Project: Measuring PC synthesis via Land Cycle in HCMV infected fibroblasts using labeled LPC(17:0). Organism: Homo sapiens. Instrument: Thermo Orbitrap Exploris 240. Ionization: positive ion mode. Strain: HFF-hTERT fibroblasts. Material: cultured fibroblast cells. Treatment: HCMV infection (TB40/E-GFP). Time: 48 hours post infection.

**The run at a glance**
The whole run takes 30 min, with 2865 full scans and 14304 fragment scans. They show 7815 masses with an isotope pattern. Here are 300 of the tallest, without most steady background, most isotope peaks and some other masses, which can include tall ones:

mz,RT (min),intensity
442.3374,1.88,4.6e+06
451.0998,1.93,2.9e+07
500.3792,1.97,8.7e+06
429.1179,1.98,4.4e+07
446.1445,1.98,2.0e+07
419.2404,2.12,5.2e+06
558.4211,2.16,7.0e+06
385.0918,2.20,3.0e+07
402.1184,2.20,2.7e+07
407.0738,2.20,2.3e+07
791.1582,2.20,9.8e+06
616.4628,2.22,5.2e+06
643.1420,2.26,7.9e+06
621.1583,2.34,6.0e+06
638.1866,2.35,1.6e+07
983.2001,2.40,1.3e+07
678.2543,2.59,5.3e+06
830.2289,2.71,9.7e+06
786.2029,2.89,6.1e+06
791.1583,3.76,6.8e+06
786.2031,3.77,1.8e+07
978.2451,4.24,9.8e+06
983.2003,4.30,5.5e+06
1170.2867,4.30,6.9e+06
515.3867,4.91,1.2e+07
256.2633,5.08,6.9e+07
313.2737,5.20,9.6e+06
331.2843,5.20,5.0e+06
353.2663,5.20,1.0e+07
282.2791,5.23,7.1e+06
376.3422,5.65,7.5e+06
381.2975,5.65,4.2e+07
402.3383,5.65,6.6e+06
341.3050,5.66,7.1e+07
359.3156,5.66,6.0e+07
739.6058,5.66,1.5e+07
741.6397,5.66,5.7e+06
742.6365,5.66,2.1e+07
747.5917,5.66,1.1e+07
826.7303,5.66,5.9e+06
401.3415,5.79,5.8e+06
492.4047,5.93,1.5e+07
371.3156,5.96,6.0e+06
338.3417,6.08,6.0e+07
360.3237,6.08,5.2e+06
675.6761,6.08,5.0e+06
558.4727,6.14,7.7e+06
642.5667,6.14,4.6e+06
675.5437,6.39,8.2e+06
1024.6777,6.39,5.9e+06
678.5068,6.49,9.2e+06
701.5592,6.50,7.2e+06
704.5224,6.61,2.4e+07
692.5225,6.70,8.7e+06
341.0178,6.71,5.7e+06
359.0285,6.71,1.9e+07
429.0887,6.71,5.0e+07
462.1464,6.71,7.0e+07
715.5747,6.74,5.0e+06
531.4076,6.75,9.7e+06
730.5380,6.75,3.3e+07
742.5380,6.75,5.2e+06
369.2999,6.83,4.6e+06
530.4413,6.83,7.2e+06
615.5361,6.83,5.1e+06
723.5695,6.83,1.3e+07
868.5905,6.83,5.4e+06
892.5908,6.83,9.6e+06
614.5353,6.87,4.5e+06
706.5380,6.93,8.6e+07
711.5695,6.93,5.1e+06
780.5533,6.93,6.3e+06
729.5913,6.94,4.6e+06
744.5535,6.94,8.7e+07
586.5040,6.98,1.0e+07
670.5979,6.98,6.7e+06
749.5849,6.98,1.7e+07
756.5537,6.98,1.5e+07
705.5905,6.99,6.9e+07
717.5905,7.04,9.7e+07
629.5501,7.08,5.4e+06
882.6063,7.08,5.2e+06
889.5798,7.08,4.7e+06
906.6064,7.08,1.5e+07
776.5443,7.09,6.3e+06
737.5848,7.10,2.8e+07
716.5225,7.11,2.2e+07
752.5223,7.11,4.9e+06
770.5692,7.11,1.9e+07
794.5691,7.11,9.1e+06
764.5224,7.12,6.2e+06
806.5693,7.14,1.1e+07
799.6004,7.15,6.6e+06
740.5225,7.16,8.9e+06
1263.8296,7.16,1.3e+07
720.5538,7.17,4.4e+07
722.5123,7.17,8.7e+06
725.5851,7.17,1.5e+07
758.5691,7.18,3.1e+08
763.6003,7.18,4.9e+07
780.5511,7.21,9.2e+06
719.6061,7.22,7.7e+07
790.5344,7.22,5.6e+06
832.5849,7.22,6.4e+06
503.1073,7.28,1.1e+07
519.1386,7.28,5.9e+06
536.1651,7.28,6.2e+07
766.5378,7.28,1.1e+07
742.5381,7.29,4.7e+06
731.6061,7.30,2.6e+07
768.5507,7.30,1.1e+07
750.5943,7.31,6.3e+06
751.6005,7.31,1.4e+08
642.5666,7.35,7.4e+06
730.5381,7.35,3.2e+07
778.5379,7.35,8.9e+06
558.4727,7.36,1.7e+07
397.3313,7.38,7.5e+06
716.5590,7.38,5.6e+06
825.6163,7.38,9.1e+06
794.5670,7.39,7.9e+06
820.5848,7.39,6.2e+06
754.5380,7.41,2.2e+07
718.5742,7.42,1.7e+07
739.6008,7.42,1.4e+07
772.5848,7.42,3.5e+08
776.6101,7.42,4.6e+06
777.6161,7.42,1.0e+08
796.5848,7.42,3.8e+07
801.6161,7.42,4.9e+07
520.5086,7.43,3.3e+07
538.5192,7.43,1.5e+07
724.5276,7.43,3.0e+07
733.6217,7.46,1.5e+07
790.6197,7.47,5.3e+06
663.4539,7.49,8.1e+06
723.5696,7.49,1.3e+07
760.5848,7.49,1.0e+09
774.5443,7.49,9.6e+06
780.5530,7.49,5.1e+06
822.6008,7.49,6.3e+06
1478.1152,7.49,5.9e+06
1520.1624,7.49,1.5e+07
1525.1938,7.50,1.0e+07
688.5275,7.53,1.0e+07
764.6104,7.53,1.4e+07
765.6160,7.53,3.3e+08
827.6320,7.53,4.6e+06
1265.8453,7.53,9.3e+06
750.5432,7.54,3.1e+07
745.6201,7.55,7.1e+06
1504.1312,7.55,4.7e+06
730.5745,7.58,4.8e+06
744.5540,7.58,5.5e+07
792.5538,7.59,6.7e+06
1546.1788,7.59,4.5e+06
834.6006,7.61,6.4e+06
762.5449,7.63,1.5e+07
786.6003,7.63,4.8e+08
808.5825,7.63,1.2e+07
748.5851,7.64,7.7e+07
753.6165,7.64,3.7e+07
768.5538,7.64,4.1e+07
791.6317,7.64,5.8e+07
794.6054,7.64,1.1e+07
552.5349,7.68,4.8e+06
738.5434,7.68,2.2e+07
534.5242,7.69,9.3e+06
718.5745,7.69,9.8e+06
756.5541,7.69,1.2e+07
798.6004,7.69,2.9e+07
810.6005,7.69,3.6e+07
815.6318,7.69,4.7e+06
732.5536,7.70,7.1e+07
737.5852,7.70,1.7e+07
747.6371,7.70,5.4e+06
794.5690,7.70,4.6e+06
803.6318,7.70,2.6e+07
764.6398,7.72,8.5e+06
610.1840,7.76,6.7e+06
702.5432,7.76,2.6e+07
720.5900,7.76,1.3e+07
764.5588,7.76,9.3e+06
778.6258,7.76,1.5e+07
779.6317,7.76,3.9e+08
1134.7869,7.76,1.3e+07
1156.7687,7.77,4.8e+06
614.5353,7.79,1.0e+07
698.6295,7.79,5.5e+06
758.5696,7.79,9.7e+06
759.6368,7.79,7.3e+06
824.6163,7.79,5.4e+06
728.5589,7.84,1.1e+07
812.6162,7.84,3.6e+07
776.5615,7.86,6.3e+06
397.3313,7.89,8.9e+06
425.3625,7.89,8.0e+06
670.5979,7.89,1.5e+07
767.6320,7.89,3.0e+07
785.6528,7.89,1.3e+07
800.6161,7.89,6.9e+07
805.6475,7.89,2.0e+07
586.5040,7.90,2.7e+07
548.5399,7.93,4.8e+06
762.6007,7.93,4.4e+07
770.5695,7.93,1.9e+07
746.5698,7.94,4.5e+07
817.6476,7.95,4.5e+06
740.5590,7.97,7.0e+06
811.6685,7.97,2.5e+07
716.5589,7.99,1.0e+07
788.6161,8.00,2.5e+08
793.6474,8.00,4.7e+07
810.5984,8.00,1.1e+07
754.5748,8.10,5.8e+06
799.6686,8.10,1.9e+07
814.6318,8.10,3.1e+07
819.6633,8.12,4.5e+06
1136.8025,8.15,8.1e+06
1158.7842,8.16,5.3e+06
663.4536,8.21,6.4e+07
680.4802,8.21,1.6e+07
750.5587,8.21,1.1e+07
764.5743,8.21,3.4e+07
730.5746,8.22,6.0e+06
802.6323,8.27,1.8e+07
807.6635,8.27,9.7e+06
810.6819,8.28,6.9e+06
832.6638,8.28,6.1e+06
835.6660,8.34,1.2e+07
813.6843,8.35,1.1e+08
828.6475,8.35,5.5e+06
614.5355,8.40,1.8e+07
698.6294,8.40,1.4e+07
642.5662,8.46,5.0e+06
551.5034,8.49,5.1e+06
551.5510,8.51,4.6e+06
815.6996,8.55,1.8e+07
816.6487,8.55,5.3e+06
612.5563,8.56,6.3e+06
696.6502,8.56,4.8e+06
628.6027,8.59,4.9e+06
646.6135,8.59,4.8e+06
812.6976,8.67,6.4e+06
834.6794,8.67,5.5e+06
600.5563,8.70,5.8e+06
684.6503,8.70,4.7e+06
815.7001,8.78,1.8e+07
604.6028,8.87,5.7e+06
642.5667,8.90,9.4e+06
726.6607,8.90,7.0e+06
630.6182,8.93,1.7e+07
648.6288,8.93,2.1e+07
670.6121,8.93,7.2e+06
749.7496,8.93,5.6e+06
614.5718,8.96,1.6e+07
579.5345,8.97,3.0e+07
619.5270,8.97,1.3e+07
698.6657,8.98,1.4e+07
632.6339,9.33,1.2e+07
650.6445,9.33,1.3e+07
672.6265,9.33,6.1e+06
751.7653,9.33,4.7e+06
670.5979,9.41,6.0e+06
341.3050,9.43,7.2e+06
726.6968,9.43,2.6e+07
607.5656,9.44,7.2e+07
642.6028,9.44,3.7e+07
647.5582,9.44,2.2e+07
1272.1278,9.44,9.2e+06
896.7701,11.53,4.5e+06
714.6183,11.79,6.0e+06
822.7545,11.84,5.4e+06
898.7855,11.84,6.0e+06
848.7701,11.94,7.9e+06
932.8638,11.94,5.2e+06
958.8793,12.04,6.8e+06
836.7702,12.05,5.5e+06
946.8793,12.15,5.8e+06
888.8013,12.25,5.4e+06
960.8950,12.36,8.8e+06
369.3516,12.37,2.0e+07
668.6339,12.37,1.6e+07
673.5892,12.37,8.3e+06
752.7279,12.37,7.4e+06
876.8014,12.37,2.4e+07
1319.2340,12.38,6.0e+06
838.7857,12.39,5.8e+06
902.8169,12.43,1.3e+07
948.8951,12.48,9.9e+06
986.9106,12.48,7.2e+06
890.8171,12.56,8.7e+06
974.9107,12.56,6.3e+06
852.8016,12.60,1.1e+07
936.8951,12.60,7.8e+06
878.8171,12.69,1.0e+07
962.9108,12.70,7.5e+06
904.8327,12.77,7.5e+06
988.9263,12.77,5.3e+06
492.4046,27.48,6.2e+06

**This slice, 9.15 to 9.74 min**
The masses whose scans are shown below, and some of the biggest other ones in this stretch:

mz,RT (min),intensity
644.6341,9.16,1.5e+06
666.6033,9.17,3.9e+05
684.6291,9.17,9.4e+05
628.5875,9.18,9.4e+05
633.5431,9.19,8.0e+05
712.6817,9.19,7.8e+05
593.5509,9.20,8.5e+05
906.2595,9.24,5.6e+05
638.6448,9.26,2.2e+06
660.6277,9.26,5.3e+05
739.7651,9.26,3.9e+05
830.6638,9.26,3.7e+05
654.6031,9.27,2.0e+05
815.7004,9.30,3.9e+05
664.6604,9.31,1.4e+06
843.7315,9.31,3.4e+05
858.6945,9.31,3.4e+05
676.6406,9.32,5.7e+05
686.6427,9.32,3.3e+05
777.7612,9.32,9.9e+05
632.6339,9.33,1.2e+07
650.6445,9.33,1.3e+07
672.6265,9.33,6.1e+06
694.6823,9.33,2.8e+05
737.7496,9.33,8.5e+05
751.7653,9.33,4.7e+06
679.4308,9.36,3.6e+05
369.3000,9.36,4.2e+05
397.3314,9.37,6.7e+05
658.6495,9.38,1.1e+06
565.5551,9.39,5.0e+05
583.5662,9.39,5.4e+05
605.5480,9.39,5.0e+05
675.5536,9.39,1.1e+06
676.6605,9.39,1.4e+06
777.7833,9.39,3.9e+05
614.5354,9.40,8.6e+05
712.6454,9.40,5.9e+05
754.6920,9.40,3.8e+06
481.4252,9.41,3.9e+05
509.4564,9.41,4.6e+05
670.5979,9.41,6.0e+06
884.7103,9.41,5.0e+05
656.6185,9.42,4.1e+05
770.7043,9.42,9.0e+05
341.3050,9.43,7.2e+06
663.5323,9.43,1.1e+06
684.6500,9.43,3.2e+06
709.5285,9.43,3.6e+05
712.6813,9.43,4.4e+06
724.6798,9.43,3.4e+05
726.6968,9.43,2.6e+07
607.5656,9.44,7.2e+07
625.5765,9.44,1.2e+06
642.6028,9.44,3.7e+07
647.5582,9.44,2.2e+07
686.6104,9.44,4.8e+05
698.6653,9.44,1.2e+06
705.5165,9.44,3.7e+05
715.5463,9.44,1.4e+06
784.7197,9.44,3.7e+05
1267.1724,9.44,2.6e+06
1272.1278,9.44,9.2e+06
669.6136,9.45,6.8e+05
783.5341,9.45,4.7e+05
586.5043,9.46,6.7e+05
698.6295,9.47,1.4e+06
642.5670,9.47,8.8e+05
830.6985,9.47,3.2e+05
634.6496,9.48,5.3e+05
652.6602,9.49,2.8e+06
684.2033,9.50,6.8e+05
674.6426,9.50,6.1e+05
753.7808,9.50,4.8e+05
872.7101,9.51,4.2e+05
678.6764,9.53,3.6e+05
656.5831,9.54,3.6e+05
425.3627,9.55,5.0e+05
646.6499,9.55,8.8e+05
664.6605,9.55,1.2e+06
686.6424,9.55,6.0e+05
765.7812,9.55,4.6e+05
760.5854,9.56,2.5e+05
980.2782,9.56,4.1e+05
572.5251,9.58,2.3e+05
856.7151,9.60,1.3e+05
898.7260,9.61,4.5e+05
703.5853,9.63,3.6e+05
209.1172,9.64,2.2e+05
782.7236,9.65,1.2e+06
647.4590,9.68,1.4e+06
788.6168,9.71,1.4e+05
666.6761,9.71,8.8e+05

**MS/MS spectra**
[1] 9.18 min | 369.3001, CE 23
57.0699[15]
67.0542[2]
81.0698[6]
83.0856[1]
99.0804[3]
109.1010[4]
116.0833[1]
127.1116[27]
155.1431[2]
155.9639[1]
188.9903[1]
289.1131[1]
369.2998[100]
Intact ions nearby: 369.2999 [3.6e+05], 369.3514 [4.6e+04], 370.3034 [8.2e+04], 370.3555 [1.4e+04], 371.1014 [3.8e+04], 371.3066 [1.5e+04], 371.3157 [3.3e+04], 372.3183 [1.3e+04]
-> Composition C22H41O4+; not identified further. May be an in-source fragment. Estimated probability 1.00.
Peak formulas, by exact mass: 369.2998 C22H41O4+ (precursor) | 155.1431 C10H19O+ | 127.1116 C8H15O+ | 109.1010 C8H13+ | 99.0804 C6H11O+ | 81.0698 C6H9+ | 67.0542 C5H7+ | 57.0699 C4H9+

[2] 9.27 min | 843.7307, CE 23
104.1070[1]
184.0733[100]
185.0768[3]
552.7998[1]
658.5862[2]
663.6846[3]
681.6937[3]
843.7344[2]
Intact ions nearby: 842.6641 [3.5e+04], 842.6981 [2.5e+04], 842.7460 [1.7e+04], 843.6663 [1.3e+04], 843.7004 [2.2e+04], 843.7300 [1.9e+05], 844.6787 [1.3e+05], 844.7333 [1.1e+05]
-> [M+H]+ of SM 44:1;O2, C49H99N2O6P (rule-based lipid annotation). Only the total of carbons and double bonds is known.
Peak formulas, by exact mass: 843.7344 C49H100N2O6P+ (precursor) | 184.0733 C5H15NO4P+

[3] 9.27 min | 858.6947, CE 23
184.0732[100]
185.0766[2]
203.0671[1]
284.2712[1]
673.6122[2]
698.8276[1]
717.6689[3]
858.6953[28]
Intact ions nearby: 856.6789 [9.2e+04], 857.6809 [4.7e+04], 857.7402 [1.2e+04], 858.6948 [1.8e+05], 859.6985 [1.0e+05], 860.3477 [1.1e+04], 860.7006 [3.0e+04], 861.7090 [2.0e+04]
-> Lipid: PC 41:1 (C49H96NO8P, [M+H]+).
Peak formulas, by exact mass: 858.6953 C49H97NO8P+ (precursor) | 184.0732 C5H15NO4P+

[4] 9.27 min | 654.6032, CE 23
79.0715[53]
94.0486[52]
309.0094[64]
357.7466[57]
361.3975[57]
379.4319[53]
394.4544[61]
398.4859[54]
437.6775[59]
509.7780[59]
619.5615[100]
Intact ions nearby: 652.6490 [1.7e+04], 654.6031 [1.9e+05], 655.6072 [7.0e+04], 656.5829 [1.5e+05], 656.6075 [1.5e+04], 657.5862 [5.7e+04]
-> Tentative composition C40H80NO5+.

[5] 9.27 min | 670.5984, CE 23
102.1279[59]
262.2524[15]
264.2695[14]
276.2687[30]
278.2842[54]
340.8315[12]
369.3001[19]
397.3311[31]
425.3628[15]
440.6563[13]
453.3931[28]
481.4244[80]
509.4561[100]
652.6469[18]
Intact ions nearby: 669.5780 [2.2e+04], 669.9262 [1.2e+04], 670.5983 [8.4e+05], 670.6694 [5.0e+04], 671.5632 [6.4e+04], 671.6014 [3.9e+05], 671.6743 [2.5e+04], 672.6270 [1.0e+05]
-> Composition C40H80NO6+; not identified further. Estimated probability 0.99.
Peak formulas, by exact mass: 509.4561 C32H61O4+ | 481.4244 C30H57O4+ | 453.3931 C28H53O4+ | 425.3628 C26H49O4+ | 397.3311 C24H45O4+ | 369.3001 C22H41O4+ | 278.2842 C19H36N+ | 276.2687 C19H34N+ | 262.2524 C18H32N+

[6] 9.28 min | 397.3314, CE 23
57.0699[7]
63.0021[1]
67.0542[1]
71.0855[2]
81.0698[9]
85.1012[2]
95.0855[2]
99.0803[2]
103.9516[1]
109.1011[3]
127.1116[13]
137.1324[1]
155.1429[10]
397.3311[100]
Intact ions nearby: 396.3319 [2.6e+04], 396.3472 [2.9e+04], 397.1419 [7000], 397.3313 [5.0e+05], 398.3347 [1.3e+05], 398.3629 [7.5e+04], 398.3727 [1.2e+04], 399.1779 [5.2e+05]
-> Composition C24H45O4+; not identified further. Estimated probability 0.99. Class: Fatty Acyls.
Peak formulas, by exact mass: 397.3311 C24H45O4+ (precursor) | 155.1429 C10H19O+ | 137.1324 C10H17+ | 127.1116 C8H15O+ | 109.1011 C8H13+ | 99.0803 C6H11O+ | 95.0855 C7H11+ | 85.1012 C6H13+ | 81.0698 C6H9+ | 71.0855 C5H11+ | 67.0542 C5H7+ | 57.0699 C4H9+

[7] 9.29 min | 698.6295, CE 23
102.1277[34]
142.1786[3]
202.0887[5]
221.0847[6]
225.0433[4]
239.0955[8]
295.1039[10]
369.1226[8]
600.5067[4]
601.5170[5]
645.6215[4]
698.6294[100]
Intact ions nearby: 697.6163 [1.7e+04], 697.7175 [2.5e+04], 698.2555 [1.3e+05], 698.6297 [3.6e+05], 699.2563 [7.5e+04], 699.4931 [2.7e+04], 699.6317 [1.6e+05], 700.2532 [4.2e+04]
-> Tentative composition C42H84NO6+. A better scan would help confirm this.

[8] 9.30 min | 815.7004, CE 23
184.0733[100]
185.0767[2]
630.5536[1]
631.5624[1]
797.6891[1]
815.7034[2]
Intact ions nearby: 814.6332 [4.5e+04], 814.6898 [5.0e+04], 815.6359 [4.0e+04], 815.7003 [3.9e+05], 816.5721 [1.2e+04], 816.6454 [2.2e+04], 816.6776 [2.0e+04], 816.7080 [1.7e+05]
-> Level 3: SM 42:1;O2 | C47H95N2O6P | [M+H]+. Sum composition; the individual chains are not resolved.
Peak formulas, by exact mass: 815.7034 C47H96N2O6P+ (precursor) | 184.0733 C5H15NO4P+

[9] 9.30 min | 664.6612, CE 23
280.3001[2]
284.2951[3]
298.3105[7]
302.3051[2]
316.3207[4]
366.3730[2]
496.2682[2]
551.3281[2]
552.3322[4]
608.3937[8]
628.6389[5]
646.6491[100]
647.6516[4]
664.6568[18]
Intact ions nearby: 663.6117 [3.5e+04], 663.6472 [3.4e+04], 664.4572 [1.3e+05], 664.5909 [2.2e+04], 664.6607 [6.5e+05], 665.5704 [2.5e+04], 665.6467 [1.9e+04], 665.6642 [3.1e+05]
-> Tentatively the lipid Cer 43:1;O2 (C43H85NO3, [M+H]+). Estimated probability 0.59.
Peak formulas, by exact mass: 664.6568 C43H86NO3+ (precursor) | 646.6491 C43H84NO2+ | 628.6389 C43H82NO+ | 298.3105 C19H40NO+

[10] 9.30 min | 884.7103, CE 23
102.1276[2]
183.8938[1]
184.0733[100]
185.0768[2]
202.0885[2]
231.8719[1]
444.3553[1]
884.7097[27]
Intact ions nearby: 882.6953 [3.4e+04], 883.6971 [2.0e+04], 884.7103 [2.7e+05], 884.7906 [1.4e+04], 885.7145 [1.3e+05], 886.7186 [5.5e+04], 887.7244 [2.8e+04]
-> Tentative composition C51H99NO8P+. Estimated probability 0.80.
Peak formulas, by exact mass: 884.7097 C51H99NO8P+ (precursor) | 184.0733 C5H15NO4P+

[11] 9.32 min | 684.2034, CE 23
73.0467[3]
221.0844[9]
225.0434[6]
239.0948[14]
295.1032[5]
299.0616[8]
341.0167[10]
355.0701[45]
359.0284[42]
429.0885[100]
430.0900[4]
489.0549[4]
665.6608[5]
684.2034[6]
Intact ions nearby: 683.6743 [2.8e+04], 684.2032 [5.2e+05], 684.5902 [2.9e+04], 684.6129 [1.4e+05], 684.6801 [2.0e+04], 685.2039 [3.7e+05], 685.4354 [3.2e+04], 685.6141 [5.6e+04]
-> Likely siloxane background ion. Estimated probability 0.95.

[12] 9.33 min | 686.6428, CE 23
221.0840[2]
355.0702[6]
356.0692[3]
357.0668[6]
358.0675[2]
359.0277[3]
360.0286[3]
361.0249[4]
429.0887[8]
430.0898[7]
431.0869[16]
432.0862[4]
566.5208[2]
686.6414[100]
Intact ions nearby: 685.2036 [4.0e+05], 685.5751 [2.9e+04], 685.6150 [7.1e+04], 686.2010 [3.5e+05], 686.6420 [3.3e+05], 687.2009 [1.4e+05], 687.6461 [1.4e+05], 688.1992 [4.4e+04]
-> Appears at about the same time as scan 9, and together they fit one molecule, C43H85NO3, as [M+H]+ there and [M+Na]+ here. So this ion is probably C43H85NNaO3+.

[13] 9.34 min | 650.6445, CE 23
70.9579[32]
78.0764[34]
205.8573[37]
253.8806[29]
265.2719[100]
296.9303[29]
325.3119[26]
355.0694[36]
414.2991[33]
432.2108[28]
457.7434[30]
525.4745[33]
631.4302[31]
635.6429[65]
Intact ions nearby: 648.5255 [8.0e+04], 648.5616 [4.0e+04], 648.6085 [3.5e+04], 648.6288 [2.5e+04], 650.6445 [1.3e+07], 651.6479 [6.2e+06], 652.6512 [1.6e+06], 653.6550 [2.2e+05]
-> Tentative composition C42H84NO3+. This ion alone may not settle the call. Some main peaks are unassigned, so the spectrum may be mixed.

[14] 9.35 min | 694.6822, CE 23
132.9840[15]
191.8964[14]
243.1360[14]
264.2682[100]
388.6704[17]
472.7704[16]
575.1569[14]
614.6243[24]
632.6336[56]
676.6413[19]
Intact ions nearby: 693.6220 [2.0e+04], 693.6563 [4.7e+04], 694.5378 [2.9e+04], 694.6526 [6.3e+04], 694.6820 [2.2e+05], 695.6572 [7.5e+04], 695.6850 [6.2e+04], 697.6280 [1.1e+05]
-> Tentative formulas, best first: C43H88N3O3+ 0.52. Top candidate: [M+H]+ of C43H87N3O3. Under C43H88N3O3+: fragments: 632.6336 C42H82NO2+, 614.6243 C42H80NO+, 264.2682 C18H34N+.

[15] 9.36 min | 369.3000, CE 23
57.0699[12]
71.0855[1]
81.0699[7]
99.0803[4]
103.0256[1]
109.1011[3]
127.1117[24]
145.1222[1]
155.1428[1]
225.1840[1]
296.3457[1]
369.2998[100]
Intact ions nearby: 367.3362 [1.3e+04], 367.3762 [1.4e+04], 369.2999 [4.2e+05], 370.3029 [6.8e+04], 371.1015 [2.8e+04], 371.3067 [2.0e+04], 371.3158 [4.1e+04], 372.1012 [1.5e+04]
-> Composition C22H41O4+; not identified further. Estimated probability 1.00. Class: Fatty Acyls. May be an in-source fragment.
Peak formulas, by exact mass: 369.2998 C22H41O4+ (precursor) | 225.1840 C14H25O2+ | 127.1117 C8H15O+ | 109.1011 C8H13+ | 99.0803 C6H11O+ | 81.0699 C6H9+ | 57.0699 C4H9+

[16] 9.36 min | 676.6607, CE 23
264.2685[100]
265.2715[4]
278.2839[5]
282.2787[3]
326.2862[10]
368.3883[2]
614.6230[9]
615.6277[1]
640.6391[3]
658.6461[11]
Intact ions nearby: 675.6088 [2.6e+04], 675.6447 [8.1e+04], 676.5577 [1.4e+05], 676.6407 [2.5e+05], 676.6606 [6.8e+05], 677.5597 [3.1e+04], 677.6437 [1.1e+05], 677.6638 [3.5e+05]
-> Lipid: Cer 18:1;O2/26:1 (C44H85NO3, [M+H]+). Double-bond positions are not determined.
Peak formulas, by exact mass: 614.6230 C42H80NO+ | 278.2839 C19H36N+ | 264.2685 C18H34N+

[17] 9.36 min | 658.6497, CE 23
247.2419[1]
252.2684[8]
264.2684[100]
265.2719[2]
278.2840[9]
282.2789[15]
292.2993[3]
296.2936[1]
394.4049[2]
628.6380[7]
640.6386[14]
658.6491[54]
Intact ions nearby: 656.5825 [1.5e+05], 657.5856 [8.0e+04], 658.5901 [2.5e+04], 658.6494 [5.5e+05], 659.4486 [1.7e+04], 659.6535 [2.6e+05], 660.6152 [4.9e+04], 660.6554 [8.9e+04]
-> Comes out with scan 16, and together they fit one molecule, C44H85NO3, as [M+H]+ there and [M+H-H2O]+ here. That would make the ion C44H84NO2+.
Peak formulas, by exact mass: 658.6491 C44H84NO2+ (precursor) | 640.6386 C44H82NO+ | 628.6380 C43H82NO+ | 282.2789 C18H36NO+ | 278.2840 C19H36N+ | 264.2684 C18H34N+ | 252.2684 C17H34N+

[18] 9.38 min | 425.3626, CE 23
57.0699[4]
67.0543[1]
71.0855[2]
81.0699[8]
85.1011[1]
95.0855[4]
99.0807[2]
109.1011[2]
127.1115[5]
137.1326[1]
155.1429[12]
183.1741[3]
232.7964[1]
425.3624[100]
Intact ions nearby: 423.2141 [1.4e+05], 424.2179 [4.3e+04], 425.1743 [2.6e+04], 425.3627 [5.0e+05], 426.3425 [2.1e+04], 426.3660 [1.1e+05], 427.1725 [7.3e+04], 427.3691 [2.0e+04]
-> Composition C26H49O4+; not identified further. May be an in-source fragment. Estimated probability 1.00.
Peak formulas, by exact mass: 425.3624 C26H49O4+ (precursor) | 183.1741 C12H23O+ | 155.1429 C10H19O+ | 137.1326 C10H17+ | 127.1115 C8H15O+ | 109.1011 C8H13+ | 99.0807 C6H11O+ | 95.0855 C7H11+ | 85.1011 C6H13+ | 81.0699 C6H9+ | 71.0855 C5H11+ | 67.0543 C5H7+ | 57.0699 C4H9+

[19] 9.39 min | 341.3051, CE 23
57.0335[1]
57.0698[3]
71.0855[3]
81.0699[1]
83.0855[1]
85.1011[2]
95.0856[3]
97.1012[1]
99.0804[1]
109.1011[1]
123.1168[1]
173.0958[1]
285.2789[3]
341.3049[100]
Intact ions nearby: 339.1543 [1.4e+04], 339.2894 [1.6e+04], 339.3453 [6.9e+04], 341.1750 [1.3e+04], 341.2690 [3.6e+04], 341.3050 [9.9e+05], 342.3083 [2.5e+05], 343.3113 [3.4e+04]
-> Composition C21H41O3+; not identified further. Estimated probability 1.00. Class: Glycerolipids.
Peak formulas, by exact mass: 341.3049 C21H41O3+ (precursor) | 285.2789 C18H37O2+ | 123.1168 C9H15+ | 109.1011 C8H13+ | 99.0804 C6H11O+ | 97.1012 C7H13+ | 95.0856 C7H11+ | 85.1011 C6H13+ | 83.0855 C6H11+ | 81.0699 C6H9+ | 71.0855 C5H11+ | 57.0698 C4H9+ | 57.0335 C3H5O+

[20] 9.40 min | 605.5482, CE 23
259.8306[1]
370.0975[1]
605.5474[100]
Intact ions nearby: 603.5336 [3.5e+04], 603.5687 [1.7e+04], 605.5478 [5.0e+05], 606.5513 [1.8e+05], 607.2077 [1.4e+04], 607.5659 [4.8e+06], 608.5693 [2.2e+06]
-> Tentative composition C37H74NaO4+. This ion alone may not settle the call.

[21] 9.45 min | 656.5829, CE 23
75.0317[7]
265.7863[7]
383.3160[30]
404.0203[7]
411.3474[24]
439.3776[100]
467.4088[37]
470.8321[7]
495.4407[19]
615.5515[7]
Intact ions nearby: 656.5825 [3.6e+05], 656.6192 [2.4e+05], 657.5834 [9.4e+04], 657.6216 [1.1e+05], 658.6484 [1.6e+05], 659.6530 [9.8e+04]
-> [M+NH4]+ of TG 36:0, C39H74O6 (rule-based lipid annotation). Only the total of carbons and double bonds is known.
Peak formulas, by exact mass: 495.4407 C31H59O4+ | 467.4088 C29H55O4+ | 439.3776 C27H51O4+ | 411.3474 C25H47O4+ | 383.3160 C23H43O4+

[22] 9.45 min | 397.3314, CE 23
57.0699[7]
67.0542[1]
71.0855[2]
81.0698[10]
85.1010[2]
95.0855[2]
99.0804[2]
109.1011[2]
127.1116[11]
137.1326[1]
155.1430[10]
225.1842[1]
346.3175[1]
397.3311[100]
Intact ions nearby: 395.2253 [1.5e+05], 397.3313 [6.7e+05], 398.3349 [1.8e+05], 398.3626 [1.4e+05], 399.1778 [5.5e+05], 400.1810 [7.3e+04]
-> Composition C24H45O4+; not identified further. Estimated probability 0.99. Class: Fatty Acyls. May be an in-source fragment.
Peak formulas, by exact mass: 397.3311 C24H45O4+ (precursor) | 225.1842 C14H25O2+ | 155.1430 C10H19O+ | 137.1326 C10H17+ | 127.1116 C8H15O+ | 109.1011 C8H13+ | 99.0804 C6H11O+ | 95.0855 C7H11+ | 85.1010 C6H13+ | 81.0698 C6H9+ | 71.0855 C5H11+ | 67.0542 C5H7+ | 57.0699 C4H9+

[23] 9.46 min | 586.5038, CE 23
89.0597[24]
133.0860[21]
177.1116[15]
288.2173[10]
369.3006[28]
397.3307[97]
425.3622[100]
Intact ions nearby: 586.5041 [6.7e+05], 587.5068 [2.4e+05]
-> Tentative composition C34H68NO6+.
Peak formulas, by exact mass: 425.3622 C26H49O4+ | 397.3307 C24H45O4+ | 369.3006 C22H41O4+ | 288.2173 C15H30NO4+

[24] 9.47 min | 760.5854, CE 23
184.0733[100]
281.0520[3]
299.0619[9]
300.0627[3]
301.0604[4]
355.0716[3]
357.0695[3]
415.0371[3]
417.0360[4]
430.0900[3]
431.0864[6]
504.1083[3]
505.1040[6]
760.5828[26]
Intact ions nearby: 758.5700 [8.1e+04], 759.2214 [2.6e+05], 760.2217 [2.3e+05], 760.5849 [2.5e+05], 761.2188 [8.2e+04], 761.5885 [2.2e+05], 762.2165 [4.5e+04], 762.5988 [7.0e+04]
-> Ion C42H83NO8P+, likely [M+H]+ of C42H82NO8P; structure open. Estimated probability 0.95.
Peak formulas, by exact mass: 760.5828 C42H83NO8P+ (precursor) | 184.0733 C5H15NO4P+

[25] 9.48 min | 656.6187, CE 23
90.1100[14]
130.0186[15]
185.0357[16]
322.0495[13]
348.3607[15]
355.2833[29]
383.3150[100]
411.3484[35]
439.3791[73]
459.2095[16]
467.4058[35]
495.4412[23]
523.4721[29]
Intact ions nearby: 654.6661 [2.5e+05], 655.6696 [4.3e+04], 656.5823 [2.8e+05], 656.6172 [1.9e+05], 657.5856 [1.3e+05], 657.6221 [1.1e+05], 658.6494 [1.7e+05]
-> Tentative composition C40H82NO5+. The spectrum may be mixed.

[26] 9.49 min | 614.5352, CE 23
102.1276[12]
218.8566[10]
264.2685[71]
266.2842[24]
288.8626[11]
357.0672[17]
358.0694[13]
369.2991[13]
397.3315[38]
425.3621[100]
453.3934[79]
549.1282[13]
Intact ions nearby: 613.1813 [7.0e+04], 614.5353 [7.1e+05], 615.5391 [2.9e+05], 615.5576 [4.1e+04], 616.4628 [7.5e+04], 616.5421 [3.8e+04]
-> Composition C36H72NO6+; not identified further. Estimated probability 1.00.
Peak formulas, by exact mass: 453.3934 C28H53O4+ | 425.3621 C26H49O4+ | 397.3315 C24H45O4+ | 369.2991 C22H41O4+ | 266.2842 C18H36N+ | 264.2685 C18H34N+

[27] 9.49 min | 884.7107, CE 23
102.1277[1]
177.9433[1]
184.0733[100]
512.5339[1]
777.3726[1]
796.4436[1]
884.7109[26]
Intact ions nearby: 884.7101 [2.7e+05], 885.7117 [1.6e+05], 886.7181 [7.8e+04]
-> Tentative composition C51H99NO8P+. Estimated probability 0.74.
Peak formulas, by exact mass: 884.7109 C51H99NO8P+ (precursor) | 184.0733 C5H15NO4P+

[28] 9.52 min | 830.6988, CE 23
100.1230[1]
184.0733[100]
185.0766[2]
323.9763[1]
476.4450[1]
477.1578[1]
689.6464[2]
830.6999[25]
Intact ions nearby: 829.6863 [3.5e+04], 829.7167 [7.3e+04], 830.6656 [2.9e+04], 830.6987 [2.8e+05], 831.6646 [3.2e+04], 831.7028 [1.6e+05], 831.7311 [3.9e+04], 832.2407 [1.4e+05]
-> [M+H]+ of PC O-40:1, C48H96NO7P (rule-based lipid annotation).
Peak formulas, by exact mass: 830.6999 C48H97NO7P+ (precursor) | 184.0733 C5H15NO4P+

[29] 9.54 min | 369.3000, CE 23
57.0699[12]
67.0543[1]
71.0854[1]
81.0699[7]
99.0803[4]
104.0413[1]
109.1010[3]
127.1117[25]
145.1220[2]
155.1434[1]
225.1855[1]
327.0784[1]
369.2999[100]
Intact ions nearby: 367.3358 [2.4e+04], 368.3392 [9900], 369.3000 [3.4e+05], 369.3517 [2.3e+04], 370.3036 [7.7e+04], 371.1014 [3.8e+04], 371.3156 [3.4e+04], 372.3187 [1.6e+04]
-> Composition C22H41O4+; not identified further. Estimated probability 1.00. Class: Fatty Acyls. May be an in-source fragment.
Peak formulas, by exact mass: 369.2999 C22H41O4+ (precursor) | 225.1855 C14H25O2+ | 155.1434 C10H19O+ | 145.1220 C8H17O2+ | 127.1117 C8H15O+ | 109.1010 C8H13+ | 99.0803 C6H11O+ | 81.0699 C6H9+ | 71.0854 C5H11+ | 57.0699 C4H9+

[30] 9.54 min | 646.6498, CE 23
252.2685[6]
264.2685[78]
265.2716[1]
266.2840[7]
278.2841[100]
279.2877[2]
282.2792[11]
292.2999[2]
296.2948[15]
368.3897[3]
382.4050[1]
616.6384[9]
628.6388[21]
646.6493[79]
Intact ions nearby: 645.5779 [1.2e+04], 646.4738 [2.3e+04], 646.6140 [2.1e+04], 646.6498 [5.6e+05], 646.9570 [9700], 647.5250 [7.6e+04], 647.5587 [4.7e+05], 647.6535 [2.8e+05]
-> Composition C43H84NO2+; not identified further. Estimated probability 0.99. Class: Sphingolipids.
Peak formulas, by exact mass: 646.6493 C43H84NO2+ (precursor) | 628.6388 C43H82NO+ | 616.6384 C42H82NO+ | 296.2948 C19H38NO+ | 282.2792 C18H36NO+ | 278.2841 C19H36N+ | 266.2840 C18H36N+ | 264.2685 C18H34N+ | 252.2685 C17H34N+

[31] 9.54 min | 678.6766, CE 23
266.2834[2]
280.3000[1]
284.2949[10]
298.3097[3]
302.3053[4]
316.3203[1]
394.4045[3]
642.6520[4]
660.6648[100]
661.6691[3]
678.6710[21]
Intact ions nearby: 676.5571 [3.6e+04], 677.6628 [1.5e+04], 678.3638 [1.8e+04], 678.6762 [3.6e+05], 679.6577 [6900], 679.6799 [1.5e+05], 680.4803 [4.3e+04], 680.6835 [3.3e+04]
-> Ion C44H88NO3+, likely [M+H]+ of C44H87NO3; structure open. Estimated probability 1.00. Class: Sphingolipids.
Peak formulas, by exact mass: 678.6710 C44H88NO3+ (precursor) | 660.6648 C44H86NO2+ | 284.2949 C18H38NO+

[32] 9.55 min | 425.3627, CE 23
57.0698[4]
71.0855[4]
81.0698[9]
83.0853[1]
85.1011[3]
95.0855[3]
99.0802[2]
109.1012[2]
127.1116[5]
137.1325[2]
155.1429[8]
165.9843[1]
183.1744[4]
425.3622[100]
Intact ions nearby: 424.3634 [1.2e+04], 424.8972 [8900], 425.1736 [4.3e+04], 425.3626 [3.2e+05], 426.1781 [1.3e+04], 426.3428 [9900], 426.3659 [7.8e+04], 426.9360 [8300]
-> Composition C26H49O4+; not identified further. May be an in-source fragment. Estimated probability 1.00.
Peak formulas, by exact mass: 425.3622 C26H49O4+ (precursor) | 183.1744 C12H23O+ | 155.1429 C10H19O+ | 137.1325 C10H17+ | 127.1116 C8H15O+ | 109.1012 C8H13+ | 99.0802 C6H11O+ | 95.0855 C7H11+ | 85.1011 C6H13+ | 83.0853 C6H11+ | 81.0698 C6H9+ | 71.0855 C5H11+ | 57.0698 C4H9+

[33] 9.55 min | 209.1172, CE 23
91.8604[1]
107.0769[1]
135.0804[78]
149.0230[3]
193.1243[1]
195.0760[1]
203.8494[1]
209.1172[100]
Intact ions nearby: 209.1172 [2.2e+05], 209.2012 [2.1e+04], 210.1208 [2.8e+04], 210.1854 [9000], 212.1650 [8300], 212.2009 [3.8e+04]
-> Composition C12H17O3+; not identified further. Estimated probability 0.96.
Peak formulas, by exact mass: 209.1172 C12H17O3+ (precursor) | 135.0804 C9H11O+

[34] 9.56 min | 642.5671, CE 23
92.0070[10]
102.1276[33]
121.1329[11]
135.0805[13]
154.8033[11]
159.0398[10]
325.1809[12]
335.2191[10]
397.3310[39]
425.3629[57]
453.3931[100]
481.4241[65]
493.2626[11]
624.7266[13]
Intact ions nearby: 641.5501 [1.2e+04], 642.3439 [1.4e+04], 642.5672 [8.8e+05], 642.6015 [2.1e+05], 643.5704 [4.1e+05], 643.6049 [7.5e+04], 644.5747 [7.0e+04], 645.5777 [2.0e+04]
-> Composition C38H76NO6+; not identified further. Estimated probability 1.00.
Peak formulas, by exact mass: 481.4241 C30H57O4+ | 453.3931 C28H53O4+ | 425.3629 C26H49O4+ | 397.3310 C24H45O4+ | 135.0805 C9H11O+

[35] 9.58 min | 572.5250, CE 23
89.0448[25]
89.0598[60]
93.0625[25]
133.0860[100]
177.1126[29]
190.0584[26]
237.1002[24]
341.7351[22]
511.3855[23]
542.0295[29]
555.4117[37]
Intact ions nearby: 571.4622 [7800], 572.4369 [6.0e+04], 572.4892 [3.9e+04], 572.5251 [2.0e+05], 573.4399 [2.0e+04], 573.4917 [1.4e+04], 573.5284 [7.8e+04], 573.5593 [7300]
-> No confident match or formula.

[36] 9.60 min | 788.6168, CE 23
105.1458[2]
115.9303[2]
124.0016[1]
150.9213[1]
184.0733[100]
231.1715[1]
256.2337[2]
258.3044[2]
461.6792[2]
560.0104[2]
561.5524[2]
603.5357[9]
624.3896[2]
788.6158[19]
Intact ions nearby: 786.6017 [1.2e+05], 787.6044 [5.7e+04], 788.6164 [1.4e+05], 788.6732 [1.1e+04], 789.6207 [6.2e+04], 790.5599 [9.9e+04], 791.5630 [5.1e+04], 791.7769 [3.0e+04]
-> Fragments are those of a phosphatidylcholine. Mass fits PC 36:1, C44H86NO8P, as [M+H]+.
Peak formulas, by exact mass: 788.6158 C44H87NO8P+ (precursor) | 603.5357 C39H71O4+ | 184.0733 C5H15NO4P+

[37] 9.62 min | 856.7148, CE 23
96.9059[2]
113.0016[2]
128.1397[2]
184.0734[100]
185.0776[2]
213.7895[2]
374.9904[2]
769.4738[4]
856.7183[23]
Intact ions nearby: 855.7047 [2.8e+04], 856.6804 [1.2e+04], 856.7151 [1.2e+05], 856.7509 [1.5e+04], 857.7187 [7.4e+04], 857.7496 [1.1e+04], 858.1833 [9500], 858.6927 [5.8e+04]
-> Lipid: PC O-42:2 (C50H98NO7P, [M+H]+).
Peak formulas, by exact mass: 856.7183 C50H99NO7P+ (precursor) | 184.0734 C5H15NO4P+

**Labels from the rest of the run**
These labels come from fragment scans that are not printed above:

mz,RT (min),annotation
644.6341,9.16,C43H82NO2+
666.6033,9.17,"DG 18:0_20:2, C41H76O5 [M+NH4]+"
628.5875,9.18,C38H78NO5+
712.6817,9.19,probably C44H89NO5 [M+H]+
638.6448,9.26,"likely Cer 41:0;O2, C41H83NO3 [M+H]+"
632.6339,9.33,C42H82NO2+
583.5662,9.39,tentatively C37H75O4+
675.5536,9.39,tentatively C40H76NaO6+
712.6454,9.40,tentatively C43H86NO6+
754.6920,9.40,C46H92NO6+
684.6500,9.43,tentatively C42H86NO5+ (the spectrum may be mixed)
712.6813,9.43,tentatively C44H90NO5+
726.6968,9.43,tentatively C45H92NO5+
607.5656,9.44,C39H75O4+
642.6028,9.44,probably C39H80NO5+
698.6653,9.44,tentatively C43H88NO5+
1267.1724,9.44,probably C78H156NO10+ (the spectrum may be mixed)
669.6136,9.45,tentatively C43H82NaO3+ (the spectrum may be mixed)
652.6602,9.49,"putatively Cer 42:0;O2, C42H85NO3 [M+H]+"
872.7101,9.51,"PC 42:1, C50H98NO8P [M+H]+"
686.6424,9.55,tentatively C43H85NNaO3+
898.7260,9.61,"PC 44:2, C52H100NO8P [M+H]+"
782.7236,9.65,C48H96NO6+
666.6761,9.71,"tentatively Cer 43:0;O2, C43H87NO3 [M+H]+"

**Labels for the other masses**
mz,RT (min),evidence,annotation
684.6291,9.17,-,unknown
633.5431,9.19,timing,probably [M+Na]+ of the molecule that gives 628.5875 (C38H74O5)
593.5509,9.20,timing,probably [M+H-H2O]+ of the molecule that gives 628.5875 (C38H74O5)
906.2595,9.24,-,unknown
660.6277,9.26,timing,probably [M+Na]+ of the molecule that gives 638.6448 (likely Cer 41:0;O2)
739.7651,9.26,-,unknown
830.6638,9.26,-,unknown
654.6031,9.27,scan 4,tentatively C40H80NO5+
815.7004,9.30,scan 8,"SM 42:1;O2, C47H95N2O6P [M+H]+"
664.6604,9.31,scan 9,"tentatively Cer 43:1;O2, C43H85NO3 [M+H]+"
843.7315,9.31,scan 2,"SM 44:1;O2, C49H99N2O6P [M+H]+"
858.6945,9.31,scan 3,"PC 41:1, C49H96NO8P [M+H]+"
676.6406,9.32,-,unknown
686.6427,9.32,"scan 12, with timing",probably [M+Na]+ of the molecule that gives 664.6604 (tentatively Cer 43:1;O2)
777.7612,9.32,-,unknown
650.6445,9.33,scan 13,tentatively C42H84NO3+ (the spectrum may be mixed)
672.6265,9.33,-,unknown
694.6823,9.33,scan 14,unknown
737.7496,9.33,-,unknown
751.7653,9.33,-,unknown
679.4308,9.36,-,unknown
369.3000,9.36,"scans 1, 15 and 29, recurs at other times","C22H41O4+ (perhaps background, or a peak's tail)"
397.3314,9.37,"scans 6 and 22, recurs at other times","C24H45O4+ (perhaps background, or a peak's tail)"
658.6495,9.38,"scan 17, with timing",probably [M+H-H2O]+ of the molecule that gives 676.6605 (Cer 18:1;O2/26:1)
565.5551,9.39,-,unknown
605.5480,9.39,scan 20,tentatively C37H74NaO4+
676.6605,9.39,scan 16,"Cer 18:1;O2/26:1, C44H85NO3 [M+H]+"
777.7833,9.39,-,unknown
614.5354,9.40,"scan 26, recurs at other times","C36H72NO6+ (perhaps background, or a peak's tail)"
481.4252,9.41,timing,probably an in-source fragment of the molecule that gives 670.5979 (C40H80NO6+)
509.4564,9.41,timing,probably an in-source fragment of the molecule that gives 670.5979 (C40H80NO6+)
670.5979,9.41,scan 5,C40H80NO6+
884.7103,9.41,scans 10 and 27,tentatively C51H99NO8P+
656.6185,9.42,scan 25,tentatively C40H82NO5+ (the spectrum may be mixed)
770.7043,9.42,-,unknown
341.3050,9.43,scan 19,C21H41O3+
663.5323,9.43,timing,probably [M+K]+ of the molecule that gives 642.6028 (C39H76O5)
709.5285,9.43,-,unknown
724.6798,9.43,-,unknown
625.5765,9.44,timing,probably [M+H]+ of the molecule that gives 642.6028 (C39H76O5)
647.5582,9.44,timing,probably [M+Na]+ of the molecule that gives 642.6028 (C39H76O5)
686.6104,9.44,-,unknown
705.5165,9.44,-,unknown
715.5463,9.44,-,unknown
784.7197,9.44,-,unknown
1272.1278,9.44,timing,probably [2M+Na]+ of the molecule that gives 642.6028 (C39H76O5)
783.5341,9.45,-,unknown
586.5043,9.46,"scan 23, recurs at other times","tentatively C34H68NO6+ (perhaps background, or a peak's tail)"
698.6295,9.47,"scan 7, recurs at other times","tentatively C42H84NO6+ (perhaps background, or a peak's tail)"
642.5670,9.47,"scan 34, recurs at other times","C38H76NO6+ (perhaps background, or a peak's tail)"
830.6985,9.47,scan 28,"PC O-40:1, C48H96NO7P [M+H]+"
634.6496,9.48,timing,probably [M+H-H2O]+ of the molecule that gives 652.6602 (putatively Cer 42:0;O2)
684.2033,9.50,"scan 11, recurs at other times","probably a siloxane background ion (perhaps background, or a peak's tail)"
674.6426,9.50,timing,probably [M+Na]+ of the molecule that gives 652.6602 (putatively Cer 42:0;O2)
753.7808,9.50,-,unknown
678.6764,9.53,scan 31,probably C44H87NO3 [M+H]+
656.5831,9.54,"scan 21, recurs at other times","TG 36:0, C39H74O6 [M+NH4]+ (perhaps background, or a peak's tail)"
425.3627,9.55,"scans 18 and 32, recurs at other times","C26H49O4+ (perhaps background, or a peak's tail)"
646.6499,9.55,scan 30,C43H84NO2+
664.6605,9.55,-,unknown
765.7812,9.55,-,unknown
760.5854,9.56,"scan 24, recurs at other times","probably C42H82NO8P [M+H]+ (perhaps background, or a peak's tail)"
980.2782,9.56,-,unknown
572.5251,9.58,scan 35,unknown
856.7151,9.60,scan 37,"PC O-42:2, C50H98NO7P [M+H]+"
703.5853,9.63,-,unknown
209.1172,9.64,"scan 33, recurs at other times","C12H17O3+ (perhaps background, or a peak's tail)"
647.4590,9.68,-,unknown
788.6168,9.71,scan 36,"PC 36:1, C44H86NO8P [M+H]+"

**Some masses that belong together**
- At 9.18 min, 3 masses probably come from one molecule, C38H74O5: 628.5875 [M+NH4]+, 633.5431 [M+Na]+ and 593.5509 [M+H-H2O]+.
- At 9.26 min, 2 masses probably come from one molecule, likely Cer 41:0;O2 (C41H83NO3): 638.6448 [M+H]+ and 660.6277 [M+Na]+.
- At 9.31 min, 2 masses probably come from one molecule, tentatively Cer 43:1;O2 (C43H85NO3): 664.6604 [M+H]+ and 686.6427 [M+Na]+.
- At 9.39 min, 2 masses probably come from one molecule, Cer 18:1;O2/26:1 (C44H85NO3): 676.6605 [M+H]+ and 658.6495 [M+H-H2O]+.
- At 9.44 min, 5 masses probably come from one molecule, C39H76O5: 642.6028 [M+NH4]+, 625.5765 [M+H]+, 647.5582 [M+Na]+, 663.5323 [M+K]+ and 1272.1278 [2M+Na]+.
- At 9.49 min, 3 masses probably come from one molecule, putatively Cer 42:0;O2 (C42H85NO3): 652.6602 [M+H]+, 674.6426 [M+Na]+ and 634.6496 [M+H-H2O]+.